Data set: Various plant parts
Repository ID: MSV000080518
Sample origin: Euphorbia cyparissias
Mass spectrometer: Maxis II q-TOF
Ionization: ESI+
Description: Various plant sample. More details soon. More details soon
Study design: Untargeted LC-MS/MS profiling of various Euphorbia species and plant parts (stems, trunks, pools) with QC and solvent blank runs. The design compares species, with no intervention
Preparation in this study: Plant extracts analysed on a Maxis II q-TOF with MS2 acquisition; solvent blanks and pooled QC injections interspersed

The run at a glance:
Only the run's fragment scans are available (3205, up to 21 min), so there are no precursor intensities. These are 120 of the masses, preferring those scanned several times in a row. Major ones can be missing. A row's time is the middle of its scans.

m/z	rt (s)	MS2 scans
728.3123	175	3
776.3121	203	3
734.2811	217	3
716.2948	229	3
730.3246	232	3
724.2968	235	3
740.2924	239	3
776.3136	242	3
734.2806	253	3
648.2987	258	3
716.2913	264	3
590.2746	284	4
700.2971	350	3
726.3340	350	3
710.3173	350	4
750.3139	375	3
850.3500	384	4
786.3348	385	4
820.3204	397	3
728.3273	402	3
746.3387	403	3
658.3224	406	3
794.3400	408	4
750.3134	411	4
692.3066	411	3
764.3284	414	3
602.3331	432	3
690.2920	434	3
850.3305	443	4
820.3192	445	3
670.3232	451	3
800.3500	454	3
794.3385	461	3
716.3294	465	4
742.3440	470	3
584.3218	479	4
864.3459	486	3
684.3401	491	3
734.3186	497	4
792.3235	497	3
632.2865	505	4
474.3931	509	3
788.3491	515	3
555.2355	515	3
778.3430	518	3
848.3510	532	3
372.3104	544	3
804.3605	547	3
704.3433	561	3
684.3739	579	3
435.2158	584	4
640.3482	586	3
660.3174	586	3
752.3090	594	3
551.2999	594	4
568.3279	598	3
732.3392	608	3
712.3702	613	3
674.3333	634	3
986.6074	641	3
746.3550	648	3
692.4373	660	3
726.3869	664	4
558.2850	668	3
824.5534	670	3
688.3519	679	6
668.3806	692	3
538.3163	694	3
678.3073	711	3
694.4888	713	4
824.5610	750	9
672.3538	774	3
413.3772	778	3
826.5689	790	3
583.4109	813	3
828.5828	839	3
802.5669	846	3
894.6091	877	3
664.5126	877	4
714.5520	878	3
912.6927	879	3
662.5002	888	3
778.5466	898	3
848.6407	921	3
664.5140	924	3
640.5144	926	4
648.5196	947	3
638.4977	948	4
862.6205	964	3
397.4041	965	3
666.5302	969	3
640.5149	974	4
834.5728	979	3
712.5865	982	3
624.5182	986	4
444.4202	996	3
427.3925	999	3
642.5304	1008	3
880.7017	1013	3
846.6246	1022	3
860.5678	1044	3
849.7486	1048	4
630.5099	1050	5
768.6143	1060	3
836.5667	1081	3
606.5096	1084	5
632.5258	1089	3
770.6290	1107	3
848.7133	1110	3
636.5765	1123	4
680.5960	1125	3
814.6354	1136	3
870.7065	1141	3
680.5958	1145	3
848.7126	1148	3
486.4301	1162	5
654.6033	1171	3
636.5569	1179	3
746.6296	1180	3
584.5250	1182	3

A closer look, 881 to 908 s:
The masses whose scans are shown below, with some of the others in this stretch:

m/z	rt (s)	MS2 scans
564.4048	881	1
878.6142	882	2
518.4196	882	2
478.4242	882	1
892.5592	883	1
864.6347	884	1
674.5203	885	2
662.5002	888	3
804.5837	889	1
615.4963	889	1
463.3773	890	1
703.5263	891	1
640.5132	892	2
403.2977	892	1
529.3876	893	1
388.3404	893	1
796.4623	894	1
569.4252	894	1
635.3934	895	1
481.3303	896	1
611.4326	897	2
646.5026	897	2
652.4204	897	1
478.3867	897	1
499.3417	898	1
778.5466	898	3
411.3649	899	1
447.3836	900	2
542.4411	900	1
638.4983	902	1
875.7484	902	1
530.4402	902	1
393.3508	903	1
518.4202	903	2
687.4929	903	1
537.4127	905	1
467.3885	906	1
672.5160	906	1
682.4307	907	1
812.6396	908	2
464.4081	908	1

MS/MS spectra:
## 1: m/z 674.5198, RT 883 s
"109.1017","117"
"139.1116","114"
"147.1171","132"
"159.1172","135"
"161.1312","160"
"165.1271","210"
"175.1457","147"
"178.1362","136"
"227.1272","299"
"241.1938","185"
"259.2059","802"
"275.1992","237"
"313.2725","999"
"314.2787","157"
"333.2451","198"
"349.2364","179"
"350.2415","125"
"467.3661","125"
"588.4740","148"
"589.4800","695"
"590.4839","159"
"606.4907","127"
Low-mass fragments fit 159.1172 C12H15+, 147.1171 C11H15+, 109.1017 C8H13+. Formula: undetermined. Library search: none.

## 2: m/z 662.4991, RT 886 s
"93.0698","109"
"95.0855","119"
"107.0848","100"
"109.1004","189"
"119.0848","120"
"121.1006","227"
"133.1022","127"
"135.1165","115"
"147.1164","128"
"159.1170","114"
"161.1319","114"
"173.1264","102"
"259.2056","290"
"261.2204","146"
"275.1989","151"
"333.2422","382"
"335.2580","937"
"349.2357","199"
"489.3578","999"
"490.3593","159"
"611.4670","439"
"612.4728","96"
Ion formula probably C37H69NNaO7+. This ion alone may not settle the call. (p = 0.67).
Peaks:
m/z 489.3578 C28H50NaO5+
m/z 259.2056 C18H27O+
m/z 161.1319 C12H17+
m/z 159.1170 C12H15+
m/z 147.1164 C11H15+
m/z 135.1165 C10H15+
m/z 133.1022 C10H13+
m/z 121.1006 C9H13+
m/z 119.0848 C9H11+
m/z 109.1004 C8H13+
m/z 107.0848 C8H11+
m/z 95.0855 C7H11+
m/z 93.0698 C7H9+

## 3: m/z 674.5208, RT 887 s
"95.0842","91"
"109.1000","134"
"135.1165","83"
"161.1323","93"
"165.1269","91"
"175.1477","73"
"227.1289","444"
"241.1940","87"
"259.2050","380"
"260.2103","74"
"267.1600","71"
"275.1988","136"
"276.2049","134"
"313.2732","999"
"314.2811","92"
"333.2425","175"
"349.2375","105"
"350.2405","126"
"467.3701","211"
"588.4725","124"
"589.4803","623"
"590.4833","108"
Low-mass fragments fit 161.1323 C12H17+, 135.1165 C10H15+. Formula: undetermined. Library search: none.

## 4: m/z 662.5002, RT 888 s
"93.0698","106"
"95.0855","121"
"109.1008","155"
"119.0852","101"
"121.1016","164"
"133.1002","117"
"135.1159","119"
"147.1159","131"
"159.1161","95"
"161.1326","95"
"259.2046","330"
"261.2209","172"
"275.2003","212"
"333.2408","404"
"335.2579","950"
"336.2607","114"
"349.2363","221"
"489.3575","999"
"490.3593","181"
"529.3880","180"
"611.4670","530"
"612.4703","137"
Ion formula probably C37H69NNaO7+. This ion alone may not settle the call. (p = 0.75).
Peaks:
m/z 529.3880 C31H54NaO5+
m/z 489.3575 C28H50NaO5+
m/z 161.1326 C12H17+
m/z 159.1161 C12H15+
m/z 147.1159 C11H15+
m/z 135.1159 C10H15+
m/z 133.1002 C10H13+
m/z 121.1016 C9H13+
m/z 119.0852 C9H11+
m/z 109.1008 C8H13+
m/z 95.0855 C7H11+
m/z 93.0698 C7H9+

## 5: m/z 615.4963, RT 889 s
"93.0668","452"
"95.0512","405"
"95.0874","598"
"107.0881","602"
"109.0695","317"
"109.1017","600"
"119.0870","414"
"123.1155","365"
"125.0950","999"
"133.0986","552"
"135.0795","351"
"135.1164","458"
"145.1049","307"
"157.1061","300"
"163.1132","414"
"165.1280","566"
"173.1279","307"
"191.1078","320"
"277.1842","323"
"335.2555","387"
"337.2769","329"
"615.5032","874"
Ion C39H67O5+, likely [M+H]+ of C39H66O5; structure open.

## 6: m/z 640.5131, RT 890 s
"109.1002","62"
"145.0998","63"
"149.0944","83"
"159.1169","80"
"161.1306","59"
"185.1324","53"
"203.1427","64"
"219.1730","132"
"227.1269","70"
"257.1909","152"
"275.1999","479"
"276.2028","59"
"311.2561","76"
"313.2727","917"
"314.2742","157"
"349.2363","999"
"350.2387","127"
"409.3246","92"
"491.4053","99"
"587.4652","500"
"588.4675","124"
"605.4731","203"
Ion formula probably C37H70NO7+.
Peaks:
m/z 605.4731 C37H65O6+ (H2O + NH3 lost)
m/z 587.4652 C37H63O5+ (2 H2O + NH3 lost)
m/z 349.2363 C21H33O4+
m/z 313.2727 C19H37O3+
m/z 311.2561 C19H35O3+
m/z 275.1999 C18H27O2+
m/z 257.1909 C18H25O+
m/z 227.1269 C12H19O4+
m/z 219.1730 C15H23O+
m/z 203.1427 C14H19O+
m/z 185.1324 C14H17+
m/z 159.1169 C12H15+
m/z 109.1002 C8H13+

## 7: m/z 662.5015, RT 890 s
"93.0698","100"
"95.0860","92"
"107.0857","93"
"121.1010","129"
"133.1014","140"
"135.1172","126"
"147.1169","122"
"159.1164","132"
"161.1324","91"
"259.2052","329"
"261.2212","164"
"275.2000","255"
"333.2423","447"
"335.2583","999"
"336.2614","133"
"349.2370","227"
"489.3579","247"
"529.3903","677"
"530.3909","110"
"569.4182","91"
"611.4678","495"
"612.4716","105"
Ion formula probably C37H69NNaO7+. This ion alone may not settle the call. (p = 0.82).
Peaks:
m/z 489.3579 C28H50NaO5+
m/z 261.2212 C18H29O+
m/z 161.1324 C12H17+
m/z 159.1164 C12H15+
m/z 147.1169 C11H15+
m/z 135.1172 C10H15+
m/z 133.1014 C10H13+
m/z 121.1010 C9H13+
m/z 107.0857 C8H11+
m/z 95.0860 C7H11+
m/z 93.0698 C7H9+

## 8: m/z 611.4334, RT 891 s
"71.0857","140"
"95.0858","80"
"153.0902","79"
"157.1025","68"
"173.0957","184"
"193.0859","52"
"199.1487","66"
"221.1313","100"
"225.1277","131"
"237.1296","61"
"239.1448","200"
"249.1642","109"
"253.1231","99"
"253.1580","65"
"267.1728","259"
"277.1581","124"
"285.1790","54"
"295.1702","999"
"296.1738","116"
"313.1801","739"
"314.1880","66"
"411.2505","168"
Low-mass fragments fit 95.0858 C7H11+, 71.0857 C5H11+. Formula: undetermined. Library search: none.

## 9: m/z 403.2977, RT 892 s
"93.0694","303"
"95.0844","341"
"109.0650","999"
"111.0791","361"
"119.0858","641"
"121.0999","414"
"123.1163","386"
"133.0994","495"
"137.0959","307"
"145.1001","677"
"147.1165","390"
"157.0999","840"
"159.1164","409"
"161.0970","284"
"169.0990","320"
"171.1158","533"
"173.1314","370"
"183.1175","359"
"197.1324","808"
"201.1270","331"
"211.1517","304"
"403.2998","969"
Low-mass fragments fit 159.1164 C12H15+, 147.1165 C11H15+, 119.0858 C9H11+, 93.0694 C7H9+. Formula: undetermined. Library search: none.

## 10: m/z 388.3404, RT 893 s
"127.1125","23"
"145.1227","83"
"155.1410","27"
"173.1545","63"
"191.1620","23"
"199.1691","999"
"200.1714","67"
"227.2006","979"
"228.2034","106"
Ion C22H46NO4+, likely [M+NH4]+ of C22H42O4; structure open. (p = 0.99). Class: Fatty Acyls.
Peaks:
m/z 227.2006 C14H27O2+
m/z 199.1691 C12H23O2+
m/z 173.1545 C10H21O2+
m/z 145.1227 C8H17O2+
Possible structures for C22H42O4 [M+NH4]+ (probability):
4-octanoyloxybutan-2-yl decanoate, CCCCCCCCCC(=O)OC(C)CCOC(=O)CCCCCCC 0.23
3-octanoyloxybutyl decanoate, CCCCCCCCCC(=O)OCCC(C)OC(=O)CCCCCCC 0.23
not listed 0.54

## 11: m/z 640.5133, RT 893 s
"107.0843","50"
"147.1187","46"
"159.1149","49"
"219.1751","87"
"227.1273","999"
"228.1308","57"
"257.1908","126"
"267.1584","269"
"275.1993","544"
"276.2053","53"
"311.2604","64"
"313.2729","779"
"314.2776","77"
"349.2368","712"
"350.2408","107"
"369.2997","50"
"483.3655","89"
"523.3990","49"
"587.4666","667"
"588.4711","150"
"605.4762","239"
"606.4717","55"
Ion formula probably C37H70NO7+.
Peaks:
m/z 606.4717 C36H64NO6+
m/z 605.4762 C37H65O6+ (H2O + NH3 lost)
m/z 587.4666 C37H63O5+ (2 H2O + NH3 lost)
m/z 523.3990 C31H55O6+
m/z 483.3655 C28H51O6+
m/z 369.2997 C22H41O4+
m/z 349.2368 C21H33O4+
m/z 313.2729 C19H37O3+
m/z 275.1993 C18H27O2+
m/z 267.1584 C15H23O4+
m/z 257.1908 C18H25O+
m/z 227.1273 C12H19O4+
m/z 219.1751 C15H23O+
m/z 107.0843 C8H11+

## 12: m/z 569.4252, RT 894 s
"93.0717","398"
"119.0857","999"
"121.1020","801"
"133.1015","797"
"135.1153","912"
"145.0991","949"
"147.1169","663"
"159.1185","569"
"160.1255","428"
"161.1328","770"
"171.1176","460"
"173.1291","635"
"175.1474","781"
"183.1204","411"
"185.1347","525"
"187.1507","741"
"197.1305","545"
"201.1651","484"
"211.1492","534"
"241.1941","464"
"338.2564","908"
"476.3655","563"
Low-mass fragments fit 171.1176 C13H15+, 161.1328 C12H17+, 147.1169 C11H15+, 133.1015 C10H13+, 121.1020 C9H13+, 119.0857 C9H11+. Formula: undetermined. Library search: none.

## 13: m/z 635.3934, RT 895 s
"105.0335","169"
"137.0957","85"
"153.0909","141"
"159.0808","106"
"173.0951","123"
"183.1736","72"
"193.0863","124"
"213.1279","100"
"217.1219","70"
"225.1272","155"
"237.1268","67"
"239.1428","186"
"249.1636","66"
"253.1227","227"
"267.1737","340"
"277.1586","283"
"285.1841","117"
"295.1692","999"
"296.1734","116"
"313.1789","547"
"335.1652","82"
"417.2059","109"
Candidate ion formulas, none certain: C39H55O7+ 0.25. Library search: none.

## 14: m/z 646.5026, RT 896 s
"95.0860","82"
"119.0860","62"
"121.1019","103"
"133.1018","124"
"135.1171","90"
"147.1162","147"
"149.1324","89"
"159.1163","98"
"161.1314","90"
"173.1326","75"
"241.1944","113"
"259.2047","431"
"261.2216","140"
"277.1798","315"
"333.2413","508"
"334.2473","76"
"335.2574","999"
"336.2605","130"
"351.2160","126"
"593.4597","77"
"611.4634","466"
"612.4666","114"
Ion formula probably C39H68NO6+.
Peaks:
m/z 611.4634 C39H63O5+ (H2O + NH3 lost)
m/z 593.4597 C39H61O4+ (2 H2O + NH3 lost)
m/z 351.2160 C20H31O5+
m/z 335.2574 C21H35O3+
m/z 333.2413 C21H33O3+
m/z 277.1798 C17H25O3+
m/z 261.2216 C18H29O+
m/z 259.2047 C18H27O+
m/z 241.1944 C18H25+
m/z 173.1326 C13H17+
m/z 161.1314 C12H17+
m/z 159.1163 C12H15+
m/z 149.1324 C11H17+
m/z 147.1162 C11H15+
m/z 135.1171 C10H15+
m/z 133.1018 C10H13+
m/z 121.1019 C9H13+
m/z 119.0860 C9H11+
m/z 95.0860 C7H11+

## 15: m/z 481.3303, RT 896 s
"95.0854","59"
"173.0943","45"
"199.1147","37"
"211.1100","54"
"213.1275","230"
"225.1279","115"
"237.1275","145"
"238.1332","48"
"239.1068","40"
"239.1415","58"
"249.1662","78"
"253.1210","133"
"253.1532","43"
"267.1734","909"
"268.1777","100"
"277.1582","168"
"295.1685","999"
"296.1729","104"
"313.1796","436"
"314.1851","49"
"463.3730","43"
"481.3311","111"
Ion formula probably C31H45O4+. This ion alone may not settle the call. (p = 0.82).
Peaks:
m/z 481.3311 precursor
m/z 313.1796 C20H25O3+
m/z 295.1685 C20H23O2+
m/z 277.1582 C20H21O+
m/z 267.1734 C19H23O+
m/z 253.1210 C17H17O2+
m/z 239.1415 C17H19O+
m/z 237.1275 C17H17O+
m/z 225.1279 C16H17O+
m/z 213.1275 C15H17O+
m/z 95.0854 C7H11+

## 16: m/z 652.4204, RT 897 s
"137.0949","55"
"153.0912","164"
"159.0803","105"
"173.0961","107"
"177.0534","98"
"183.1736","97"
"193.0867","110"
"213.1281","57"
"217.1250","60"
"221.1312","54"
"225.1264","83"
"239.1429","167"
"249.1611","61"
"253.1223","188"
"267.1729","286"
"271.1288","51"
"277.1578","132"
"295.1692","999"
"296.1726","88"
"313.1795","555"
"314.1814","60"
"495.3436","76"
Candidate ion formulas, none certain: C32H63NO10P+ 0.17. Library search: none.

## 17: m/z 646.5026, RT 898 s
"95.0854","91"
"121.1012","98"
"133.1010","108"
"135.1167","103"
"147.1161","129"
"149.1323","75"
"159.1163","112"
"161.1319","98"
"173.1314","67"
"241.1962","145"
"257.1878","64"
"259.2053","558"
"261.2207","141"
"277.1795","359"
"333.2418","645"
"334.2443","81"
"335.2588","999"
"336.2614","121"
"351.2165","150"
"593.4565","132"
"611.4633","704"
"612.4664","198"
Ion formula probably C39H68NO6+.
Peaks:
m/z 611.4633 C39H63O5+ (H2O + NH3 lost)
m/z 593.4565 C39H61O4+ (2 H2O + NH3 lost)
m/z 351.2165 C20H31O5+
m/z 335.2588 C21H35O3+
m/z 333.2418 C21H33O3+
m/z 277.1795 C17H25O3+
m/z 261.2207 C18H29O+
m/z 259.2053 C18H27O+
m/z 241.1962 C18H25+
m/z 173.1314 C13H17+
m/z 161.1319 C12H17+
m/z 159.1163 C12H15+
m/z 149.1323 C11H17+
m/z 147.1161 C11H15+
m/z 135.1167 C10H15+
m/z 133.1010 C10H13+
m/z 121.1012 C9H13+
m/z 95.0854 C7H11+

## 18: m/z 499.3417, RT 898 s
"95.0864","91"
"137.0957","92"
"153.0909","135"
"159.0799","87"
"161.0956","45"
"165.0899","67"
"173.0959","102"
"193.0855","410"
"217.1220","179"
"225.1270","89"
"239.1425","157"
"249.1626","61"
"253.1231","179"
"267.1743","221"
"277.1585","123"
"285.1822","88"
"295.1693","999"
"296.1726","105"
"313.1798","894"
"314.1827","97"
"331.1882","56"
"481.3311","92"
Ion formula probably C31H47O5+. (p = 0.89).
Peaks:
m/z 481.3311 C31H45O4+ (H2O lost)
m/z 331.1882 C20H27O4+
m/z 313.1798 C20H25O3+
m/z 295.1693 C20H23O2+
m/z 267.1743 C19H23O+
m/z 253.1231 C17H17O2+
m/z 249.1626 C19H21+
m/z 239.1425 C17H19O+
m/z 225.1270 C16H17O+
m/z 217.1220 C14H17O2+
m/z 193.0855 C11H13O3+
m/z 173.0959 C12H13O+
m/z 165.0899 C10H13O2+
m/z 161.0956 C11H13O+
m/z 159.0799 C11H11O+
m/z 153.0909 C9H13O2+
m/z 137.0957 C9H13O+
m/z 95.0864 C7H11+

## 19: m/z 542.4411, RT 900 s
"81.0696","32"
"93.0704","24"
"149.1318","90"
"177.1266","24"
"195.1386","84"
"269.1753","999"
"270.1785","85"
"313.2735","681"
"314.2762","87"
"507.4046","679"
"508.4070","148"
Ion formula probably C31H60NO6+.
Peaks:
m/z 507.4046 C31H55O5+ (H2O + NH3 lost)
m/z 313.2735 C19H37O3+
m/z 269.1753 C15H25O4+
m/z 195.1386 C12H19O2+
m/z 149.1318 C11H17+

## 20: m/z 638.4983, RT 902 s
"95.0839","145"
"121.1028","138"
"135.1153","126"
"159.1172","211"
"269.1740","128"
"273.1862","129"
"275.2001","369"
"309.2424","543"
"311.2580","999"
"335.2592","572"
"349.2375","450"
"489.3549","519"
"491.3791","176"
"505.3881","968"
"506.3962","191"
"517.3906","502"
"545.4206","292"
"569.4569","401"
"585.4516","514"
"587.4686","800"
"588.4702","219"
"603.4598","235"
Ion formula probably C37H68NO7+.
Peaks:
m/z 603.4598 C37H63O6+ (H2O + NH3 lost)
m/z 585.4516 C37H61O5+ (2 H2O + NH3 lost)
m/z 545.4206 C34H57O5+
m/z 505.3881 C31H53O5+
m/z 349.2375 C21H33O4+
m/z 335.2592 C21H35O3+
m/z 311.2580 C19H35O3+
m/z 309.2424 C19H33O3+
m/z 275.2001 C18H27O2+
m/z 273.1862 C18H25O2+
m/z 269.1740 C15H25O4+
m/z 159.1172 C12H15+

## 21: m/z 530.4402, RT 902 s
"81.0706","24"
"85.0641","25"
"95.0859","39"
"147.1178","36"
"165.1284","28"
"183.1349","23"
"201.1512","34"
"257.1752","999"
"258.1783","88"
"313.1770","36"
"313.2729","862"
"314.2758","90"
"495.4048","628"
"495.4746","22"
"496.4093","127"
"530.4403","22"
Ion formula probably C30H60NO6+.
Peaks:
m/z 530.4403 precursor
m/z 495.4048 C30H55O5+ (H2O + NH3 lost)
m/z 313.2729 C19H37O3+
m/z 257.1752 C14H25O4+

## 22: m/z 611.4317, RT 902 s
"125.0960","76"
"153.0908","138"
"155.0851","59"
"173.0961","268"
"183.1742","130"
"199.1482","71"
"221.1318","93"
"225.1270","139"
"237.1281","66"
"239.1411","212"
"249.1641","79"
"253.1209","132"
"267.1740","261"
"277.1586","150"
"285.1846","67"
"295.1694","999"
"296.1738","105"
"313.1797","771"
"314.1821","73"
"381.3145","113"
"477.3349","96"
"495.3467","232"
Low-mass fragments fit 155.0851 C12H11+. Candidate ion formulas, none certain: C38H59O6+ 0.44. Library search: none.

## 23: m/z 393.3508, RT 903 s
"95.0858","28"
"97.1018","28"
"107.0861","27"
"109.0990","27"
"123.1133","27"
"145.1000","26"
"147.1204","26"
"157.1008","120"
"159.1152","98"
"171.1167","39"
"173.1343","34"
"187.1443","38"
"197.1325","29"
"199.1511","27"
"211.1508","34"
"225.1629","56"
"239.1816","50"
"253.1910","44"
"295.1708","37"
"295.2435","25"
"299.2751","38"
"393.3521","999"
Ion formula probably C29H45+. This scan alone may not settle the call.

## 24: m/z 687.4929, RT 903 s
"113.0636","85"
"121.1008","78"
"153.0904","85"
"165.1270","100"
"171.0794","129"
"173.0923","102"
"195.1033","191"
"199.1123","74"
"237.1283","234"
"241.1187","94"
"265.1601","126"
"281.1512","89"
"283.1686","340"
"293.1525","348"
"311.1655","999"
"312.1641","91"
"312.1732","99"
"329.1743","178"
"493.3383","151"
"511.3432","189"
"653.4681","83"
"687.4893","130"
Low-mass fragments fit 121.1008 C9H13+. Formula: undetermined. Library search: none.

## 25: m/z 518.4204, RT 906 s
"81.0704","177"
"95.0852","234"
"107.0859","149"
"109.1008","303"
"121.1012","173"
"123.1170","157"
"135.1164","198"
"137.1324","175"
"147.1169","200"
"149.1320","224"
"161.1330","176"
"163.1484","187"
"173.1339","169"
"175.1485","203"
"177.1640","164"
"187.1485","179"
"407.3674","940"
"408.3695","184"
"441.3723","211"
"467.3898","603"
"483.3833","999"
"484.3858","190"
Ion C32H56NO4+, likely [M+NH4]+ of C32H52O4; structure open. (p = 0.82).
Peaks:
m/z 483.3833 C32H51O3+ (H2O + NH3 lost)
m/z 441.3723 C30H49O2+ (C2H7NO2 lost)
m/z 407.3674 C30H47+
m/z 187.1485 C14H19+
m/z 177.1640 C13H21+
m/z 175.1485 C13H19+
m/z 163.1484 C12H19+
m/z 161.1330 C12H17+
m/z 149.1320 C11H17+
m/z 147.1169 C11H15+
m/z 137.1324 C10H17+
m/z 135.1164 C10H15+
m/z 123.1170 C9H15+
m/z 121.1012 C9H13+
m/z 109.1008 C8H13+
m/z 107.0859 C8H11+
m/z 95.0852 C7H11+
m/z 81.0704 C6H9+

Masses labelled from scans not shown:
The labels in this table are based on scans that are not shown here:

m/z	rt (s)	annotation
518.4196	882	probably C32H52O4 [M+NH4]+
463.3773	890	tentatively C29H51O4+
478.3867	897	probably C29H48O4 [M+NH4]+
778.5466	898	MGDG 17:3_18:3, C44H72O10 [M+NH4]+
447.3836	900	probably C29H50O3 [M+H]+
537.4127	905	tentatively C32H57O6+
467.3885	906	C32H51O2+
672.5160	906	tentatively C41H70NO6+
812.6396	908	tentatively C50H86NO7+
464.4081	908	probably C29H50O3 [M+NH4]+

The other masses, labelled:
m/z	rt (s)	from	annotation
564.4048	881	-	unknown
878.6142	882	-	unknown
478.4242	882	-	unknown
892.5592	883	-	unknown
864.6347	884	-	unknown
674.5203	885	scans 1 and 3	unknown
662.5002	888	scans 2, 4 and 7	tentatively C37H69NNaO7+
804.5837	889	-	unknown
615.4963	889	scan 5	probably C39H66O5 [M+H]+
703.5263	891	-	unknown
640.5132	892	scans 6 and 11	tentatively C37H70NO7+
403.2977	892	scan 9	unknown
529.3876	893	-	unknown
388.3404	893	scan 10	probably C22H42O4 [M+NH4]+
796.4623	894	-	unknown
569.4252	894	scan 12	unknown
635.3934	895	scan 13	unknown
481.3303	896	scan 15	tentatively C31H45O4+
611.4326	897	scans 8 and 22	unknown
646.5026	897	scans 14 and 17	tentatively C39H68NO6+
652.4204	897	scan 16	unknown
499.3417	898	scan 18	tentatively C31H47O5+
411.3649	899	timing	probably [M+H-2H2O]+ of the molecule that gives 447.3836 (C29H50O3)
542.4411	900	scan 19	tentatively C31H60NO6+
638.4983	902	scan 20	tentatively C37H68NO7+
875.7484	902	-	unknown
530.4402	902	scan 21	tentatively C30H60NO6+
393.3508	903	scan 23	tentatively C29H45+
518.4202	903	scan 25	probably C32H52O4 [M+NH4]+
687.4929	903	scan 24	unknown
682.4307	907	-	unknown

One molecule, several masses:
- At 900 s, 2 masses probably come from one molecule, C29H50O3: 447.3836 [M+H]+ and 411.3649 [M+H-2H2O]+.